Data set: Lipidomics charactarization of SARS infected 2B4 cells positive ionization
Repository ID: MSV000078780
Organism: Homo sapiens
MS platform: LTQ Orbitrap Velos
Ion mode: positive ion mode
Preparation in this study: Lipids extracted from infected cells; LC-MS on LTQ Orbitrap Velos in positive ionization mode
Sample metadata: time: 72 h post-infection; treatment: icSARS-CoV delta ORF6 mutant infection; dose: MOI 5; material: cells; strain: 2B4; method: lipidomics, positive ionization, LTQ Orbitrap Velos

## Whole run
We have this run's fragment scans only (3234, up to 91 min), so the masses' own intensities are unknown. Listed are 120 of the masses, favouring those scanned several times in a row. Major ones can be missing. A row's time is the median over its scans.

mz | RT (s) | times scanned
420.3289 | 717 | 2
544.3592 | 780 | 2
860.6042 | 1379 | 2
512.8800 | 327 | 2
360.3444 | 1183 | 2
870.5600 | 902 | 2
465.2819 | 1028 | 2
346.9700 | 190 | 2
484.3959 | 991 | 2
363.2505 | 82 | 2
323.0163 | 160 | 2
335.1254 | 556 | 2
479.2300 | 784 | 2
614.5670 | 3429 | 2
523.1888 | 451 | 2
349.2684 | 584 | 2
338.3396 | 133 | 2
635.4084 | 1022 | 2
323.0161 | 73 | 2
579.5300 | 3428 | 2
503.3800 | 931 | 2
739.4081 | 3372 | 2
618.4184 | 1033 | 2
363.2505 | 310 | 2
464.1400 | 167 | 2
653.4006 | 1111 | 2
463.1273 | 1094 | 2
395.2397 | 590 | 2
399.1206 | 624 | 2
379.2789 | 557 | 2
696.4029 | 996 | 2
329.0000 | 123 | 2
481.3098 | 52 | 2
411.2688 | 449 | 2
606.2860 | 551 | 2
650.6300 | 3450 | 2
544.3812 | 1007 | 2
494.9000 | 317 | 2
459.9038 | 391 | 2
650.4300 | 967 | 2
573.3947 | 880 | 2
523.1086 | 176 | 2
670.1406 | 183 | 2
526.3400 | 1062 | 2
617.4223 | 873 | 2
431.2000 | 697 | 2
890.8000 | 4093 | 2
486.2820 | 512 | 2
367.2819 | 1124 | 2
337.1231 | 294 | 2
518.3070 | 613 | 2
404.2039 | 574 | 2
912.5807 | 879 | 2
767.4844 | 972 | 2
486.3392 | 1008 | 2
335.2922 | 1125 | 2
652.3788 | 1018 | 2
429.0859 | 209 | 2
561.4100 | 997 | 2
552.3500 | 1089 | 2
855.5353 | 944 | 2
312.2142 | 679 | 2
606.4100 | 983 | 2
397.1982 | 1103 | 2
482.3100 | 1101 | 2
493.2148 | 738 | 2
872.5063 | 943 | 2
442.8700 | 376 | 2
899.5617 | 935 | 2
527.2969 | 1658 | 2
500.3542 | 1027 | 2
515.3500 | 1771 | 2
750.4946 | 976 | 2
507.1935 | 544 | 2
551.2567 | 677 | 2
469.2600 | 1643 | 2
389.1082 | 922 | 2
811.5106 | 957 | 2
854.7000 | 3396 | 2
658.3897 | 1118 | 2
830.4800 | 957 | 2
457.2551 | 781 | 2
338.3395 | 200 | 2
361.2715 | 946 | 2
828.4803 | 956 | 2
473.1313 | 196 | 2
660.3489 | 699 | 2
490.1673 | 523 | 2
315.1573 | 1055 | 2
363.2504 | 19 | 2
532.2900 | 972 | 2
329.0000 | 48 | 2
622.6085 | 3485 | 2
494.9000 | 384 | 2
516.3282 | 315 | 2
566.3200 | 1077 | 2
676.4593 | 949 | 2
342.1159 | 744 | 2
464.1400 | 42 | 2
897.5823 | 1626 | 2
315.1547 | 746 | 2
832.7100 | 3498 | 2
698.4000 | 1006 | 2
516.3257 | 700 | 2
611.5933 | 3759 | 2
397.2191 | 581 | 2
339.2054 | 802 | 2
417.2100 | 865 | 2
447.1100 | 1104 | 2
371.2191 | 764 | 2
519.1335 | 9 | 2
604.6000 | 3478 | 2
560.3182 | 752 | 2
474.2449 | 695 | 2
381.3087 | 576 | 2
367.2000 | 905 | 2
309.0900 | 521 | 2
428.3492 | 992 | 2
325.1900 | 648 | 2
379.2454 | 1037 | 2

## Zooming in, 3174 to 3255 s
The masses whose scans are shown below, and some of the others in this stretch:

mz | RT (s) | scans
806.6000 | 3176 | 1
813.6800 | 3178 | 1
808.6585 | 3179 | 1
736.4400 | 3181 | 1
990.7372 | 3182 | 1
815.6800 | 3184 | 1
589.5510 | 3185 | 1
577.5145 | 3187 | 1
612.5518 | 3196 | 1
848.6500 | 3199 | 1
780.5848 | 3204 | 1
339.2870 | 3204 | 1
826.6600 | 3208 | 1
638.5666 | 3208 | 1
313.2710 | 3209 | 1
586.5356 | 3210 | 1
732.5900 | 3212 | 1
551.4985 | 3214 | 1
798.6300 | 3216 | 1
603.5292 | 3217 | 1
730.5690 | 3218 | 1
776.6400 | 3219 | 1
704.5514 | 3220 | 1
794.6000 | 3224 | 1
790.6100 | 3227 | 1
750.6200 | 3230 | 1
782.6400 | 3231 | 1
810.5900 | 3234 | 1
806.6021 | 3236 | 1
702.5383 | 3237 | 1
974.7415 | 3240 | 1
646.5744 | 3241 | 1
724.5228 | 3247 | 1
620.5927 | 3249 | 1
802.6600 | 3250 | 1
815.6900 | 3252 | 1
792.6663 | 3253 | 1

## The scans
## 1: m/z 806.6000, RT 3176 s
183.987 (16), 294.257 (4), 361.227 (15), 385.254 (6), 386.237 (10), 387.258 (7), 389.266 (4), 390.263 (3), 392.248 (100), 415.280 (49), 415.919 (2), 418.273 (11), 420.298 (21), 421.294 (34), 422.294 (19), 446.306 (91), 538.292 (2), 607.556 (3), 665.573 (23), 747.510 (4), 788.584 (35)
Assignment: Precursor loses H2O to 788.584. Ion formula probably C47H85NO7P+. This scan alone may not settle the call.

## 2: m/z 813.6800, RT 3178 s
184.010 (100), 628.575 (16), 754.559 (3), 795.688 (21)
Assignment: Ion formula probably C47H94N2O6P+. This scan alone may not settle the call.

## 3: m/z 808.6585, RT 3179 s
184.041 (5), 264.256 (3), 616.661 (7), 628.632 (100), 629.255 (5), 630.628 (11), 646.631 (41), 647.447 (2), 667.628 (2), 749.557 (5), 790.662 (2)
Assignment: C48H90NO8+; most likely C48H89NO8 as [M+H]+. No structure assigned. Class: Sphingolipids. This scan alone may not settle the call.

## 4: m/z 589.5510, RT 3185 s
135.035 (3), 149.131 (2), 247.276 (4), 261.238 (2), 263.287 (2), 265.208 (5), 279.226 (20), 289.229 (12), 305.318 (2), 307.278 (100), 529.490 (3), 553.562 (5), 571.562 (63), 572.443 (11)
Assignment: Ion formula C39H73O3+; adduct and structure open. This scan alone may not settle the call. Much of the strong signal is not assigned to this ion.

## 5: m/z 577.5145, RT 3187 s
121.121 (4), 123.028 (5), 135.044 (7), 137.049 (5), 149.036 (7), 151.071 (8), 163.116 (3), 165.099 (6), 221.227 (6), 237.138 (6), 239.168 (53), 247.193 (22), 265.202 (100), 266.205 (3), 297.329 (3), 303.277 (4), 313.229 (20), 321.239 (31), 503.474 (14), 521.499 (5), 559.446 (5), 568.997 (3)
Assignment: Ion formula probably C37H69O4+. This scan alone may not settle the call.

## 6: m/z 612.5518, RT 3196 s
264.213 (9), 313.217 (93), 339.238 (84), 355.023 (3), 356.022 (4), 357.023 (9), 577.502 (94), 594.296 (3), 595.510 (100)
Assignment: Ion formula probably C37H74NO5+. This scan alone may not settle the call.

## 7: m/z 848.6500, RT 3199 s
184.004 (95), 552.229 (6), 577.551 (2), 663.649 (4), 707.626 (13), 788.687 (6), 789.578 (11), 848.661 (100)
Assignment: Precursor loses C3H9N to 789.578, C2H8NO4P to 707.626.

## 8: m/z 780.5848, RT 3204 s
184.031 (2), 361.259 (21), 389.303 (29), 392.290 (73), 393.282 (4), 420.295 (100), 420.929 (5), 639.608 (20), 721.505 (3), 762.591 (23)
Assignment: Assigned ions: 639.608 C44H79O2+, 389.303 C25H41O3+. Ion formula C45H83NO7P+; adduct and structure open.

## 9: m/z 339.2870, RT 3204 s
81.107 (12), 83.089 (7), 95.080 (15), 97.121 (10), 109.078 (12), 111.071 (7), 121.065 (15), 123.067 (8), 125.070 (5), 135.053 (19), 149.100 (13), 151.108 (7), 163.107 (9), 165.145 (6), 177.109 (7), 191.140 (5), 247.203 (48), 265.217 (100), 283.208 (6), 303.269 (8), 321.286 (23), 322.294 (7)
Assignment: Assigned ions: 265.217 C17H29O2+, 121.065 C8H9O+. Ion formula probably C21H39O3+. Much of the strong signal is not assigned to this ion.

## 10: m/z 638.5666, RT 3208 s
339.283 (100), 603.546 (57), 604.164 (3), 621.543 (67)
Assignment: Precursor loses NH3 to 621.543. Ion formula C39H76NO5+; adduct and structure open. This scan alone may not settle the call. Much of the strong signal is not assigned to this ion.

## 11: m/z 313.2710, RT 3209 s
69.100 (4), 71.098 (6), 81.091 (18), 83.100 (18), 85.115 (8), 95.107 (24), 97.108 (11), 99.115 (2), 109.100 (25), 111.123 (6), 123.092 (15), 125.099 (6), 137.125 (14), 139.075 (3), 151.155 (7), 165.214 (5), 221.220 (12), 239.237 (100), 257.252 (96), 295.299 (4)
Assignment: Assigned product ions: 239.237 C16H31O+, 109.100 C8H13+. Ion formula probably C19H37O3+. Much of the strong signal is not assigned to this ion.

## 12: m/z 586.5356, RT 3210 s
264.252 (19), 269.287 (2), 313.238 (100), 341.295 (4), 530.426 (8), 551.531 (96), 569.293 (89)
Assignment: Ion formula probably C35H72NO5+. This scan alone may not settle the call.

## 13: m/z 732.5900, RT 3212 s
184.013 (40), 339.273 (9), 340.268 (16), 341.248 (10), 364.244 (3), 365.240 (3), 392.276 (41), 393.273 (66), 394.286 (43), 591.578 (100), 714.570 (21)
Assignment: Precursor loses C2H8NO4P to 591.578. Peaks explained: 714.570 C41H81NO6P+, 392.276 C23H38NO4+, 184.013 C7H7NO3P+. A weak lead: LPE 36:1, C41H82NO7P, [M+H]+.

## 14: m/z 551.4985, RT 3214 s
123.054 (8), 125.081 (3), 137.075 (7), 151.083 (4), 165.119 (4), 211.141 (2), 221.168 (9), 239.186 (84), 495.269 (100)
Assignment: Ion formula probably C35H67O4+. This scan alone may not settle the call.

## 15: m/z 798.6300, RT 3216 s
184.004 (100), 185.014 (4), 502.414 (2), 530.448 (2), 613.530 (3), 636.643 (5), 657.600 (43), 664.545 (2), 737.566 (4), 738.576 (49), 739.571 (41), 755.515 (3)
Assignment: Ion formula probably C46H89NO7P+.

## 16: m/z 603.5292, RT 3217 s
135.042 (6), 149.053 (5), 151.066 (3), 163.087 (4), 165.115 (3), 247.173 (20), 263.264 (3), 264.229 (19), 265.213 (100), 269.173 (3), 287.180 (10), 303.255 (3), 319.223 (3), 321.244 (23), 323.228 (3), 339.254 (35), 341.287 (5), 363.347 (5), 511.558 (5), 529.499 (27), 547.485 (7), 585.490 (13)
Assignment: Ion formula probably C39H71O4+. This scan alone may not settle the call.

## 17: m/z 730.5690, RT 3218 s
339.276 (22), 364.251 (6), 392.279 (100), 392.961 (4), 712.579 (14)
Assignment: Ion formula C41H81NO7P+; adduct and structure open. Class: Glycerophospholipids. This scan alone may not settle the call.

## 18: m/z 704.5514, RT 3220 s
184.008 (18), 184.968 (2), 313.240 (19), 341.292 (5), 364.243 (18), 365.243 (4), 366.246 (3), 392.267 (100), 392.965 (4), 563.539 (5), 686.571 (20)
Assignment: Probably PE O-34:1, C39H78NO7P, as [M+H]+. This scan alone may not settle the call.

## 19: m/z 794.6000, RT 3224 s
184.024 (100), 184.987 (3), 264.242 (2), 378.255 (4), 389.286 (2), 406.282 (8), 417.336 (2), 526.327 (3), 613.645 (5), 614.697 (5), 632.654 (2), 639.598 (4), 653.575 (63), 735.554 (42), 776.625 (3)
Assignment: Ion formula probably C46H85NO7P+. This scan alone may not settle the call.

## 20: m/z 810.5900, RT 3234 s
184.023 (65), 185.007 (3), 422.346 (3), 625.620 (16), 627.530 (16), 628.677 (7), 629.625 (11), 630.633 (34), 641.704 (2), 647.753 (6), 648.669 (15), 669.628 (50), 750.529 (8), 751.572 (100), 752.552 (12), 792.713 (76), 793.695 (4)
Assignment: Ion formula probably C46H85NO8P+. This scan alone may not settle the call.

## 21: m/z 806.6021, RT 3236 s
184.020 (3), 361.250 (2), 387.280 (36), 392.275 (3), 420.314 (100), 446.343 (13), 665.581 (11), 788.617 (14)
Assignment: Precursor loses C2H8NO4P to 665.581. Ion formula probably C47H85NO7P+. This scan alone may not settle the call.

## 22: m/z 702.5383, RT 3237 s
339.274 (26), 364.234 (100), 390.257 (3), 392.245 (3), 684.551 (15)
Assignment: Ion formula C39H77NO7P+; adduct and structure open. This scan alone may not settle the call.

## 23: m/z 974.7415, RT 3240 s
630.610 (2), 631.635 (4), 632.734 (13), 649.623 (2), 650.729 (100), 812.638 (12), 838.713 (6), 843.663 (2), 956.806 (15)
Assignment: Ion formula probably C54H104NO13+. This scan alone may not settle the call.

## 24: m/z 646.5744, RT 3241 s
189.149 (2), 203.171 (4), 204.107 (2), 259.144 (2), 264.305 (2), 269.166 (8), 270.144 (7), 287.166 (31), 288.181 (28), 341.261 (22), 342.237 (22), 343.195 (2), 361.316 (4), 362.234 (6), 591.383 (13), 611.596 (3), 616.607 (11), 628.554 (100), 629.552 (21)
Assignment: Precursor loses NH3 to 629.552. Ion formula probably C41H76NO4+. This scan alone may not settle the call. Much of the strong signal is not assigned to this ion.

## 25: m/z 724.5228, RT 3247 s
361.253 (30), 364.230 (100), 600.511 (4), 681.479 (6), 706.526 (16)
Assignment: Ion formula probably C41H75NO7P+. This scan alone may not settle the call.

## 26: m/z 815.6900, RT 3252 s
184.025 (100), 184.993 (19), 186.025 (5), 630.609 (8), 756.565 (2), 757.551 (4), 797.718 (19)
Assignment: Ion formula probably C47H96N2O6P+. This scan alone may not settle the call.

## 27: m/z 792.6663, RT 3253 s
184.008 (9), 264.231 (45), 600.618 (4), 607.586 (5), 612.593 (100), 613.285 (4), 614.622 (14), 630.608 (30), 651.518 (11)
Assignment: A weak lead: HexCer 42:2;O2, C48H91NO8, [M+H-H2O]+. This scan alone may not settle the call.

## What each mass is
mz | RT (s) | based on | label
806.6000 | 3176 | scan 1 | tentatively C47H85NO7P+
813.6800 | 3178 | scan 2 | tentatively C47H94N2O6P+
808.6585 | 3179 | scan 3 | probably C48H89NO8 [M+H]+
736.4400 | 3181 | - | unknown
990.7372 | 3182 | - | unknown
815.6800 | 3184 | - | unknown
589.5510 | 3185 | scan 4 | probably C39H73O3+ (the spectrum may be mixed)
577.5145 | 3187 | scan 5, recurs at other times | tentatively C37H69O4+ (perhaps background, or a peak's tail)
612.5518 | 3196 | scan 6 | tentatively C37H74NO5+
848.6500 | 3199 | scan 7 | unknown
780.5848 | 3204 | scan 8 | probably C45H83NO7P+
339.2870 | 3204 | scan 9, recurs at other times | tentatively C21H39O3+ (the spectrum may be mixed) (perhaps background, or a peak's tail)
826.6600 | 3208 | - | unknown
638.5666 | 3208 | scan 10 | probably C39H76NO5+ (the spectrum may be mixed)
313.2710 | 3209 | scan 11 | tentatively C19H37O3+ (the spectrum may be mixed)
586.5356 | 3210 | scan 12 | tentatively C35H72NO5+
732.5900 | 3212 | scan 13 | tentatively LPE 36:1, C41H82NO7P [M+H]+
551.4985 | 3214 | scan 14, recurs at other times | tentatively C35H67O4+ (perhaps background, or a peak's tail)
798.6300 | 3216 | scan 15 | tentatively C46H89NO7P+
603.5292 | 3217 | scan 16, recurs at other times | tentatively C39H71O4+ (perhaps background, or a peak's tail)
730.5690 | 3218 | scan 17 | probably C41H81NO7P+
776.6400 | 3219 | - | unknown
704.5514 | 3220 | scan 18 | likely PE O-34:1, C39H78NO7P [M+H]+
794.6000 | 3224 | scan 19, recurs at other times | tentatively C46H85NO7P+ (perhaps background, or a peak's tail)
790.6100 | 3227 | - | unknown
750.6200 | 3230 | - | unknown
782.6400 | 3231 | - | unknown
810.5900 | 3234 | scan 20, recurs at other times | tentatively C46H85NO8P+ (perhaps background, or a peak's tail)
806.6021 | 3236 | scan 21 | tentatively C47H85NO7P+
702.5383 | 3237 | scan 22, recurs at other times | probably C39H77NO7P+ (perhaps background, or a peak's tail)
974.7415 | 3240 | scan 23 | tentatively C54H104NO13+
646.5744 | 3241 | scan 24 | tentatively C41H76NO4+ (the spectrum may be mixed)
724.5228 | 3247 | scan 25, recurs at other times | tentatively C41H75NO7P+ (perhaps background, or a peak's tail)
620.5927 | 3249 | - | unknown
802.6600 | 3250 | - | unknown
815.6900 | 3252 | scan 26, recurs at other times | tentatively C47H96N2O6P+ (perhaps background, or a peak's tail)
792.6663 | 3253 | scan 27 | tentatively HexCer 42:2;O2, C48H91NO8 [M+H-H2O]+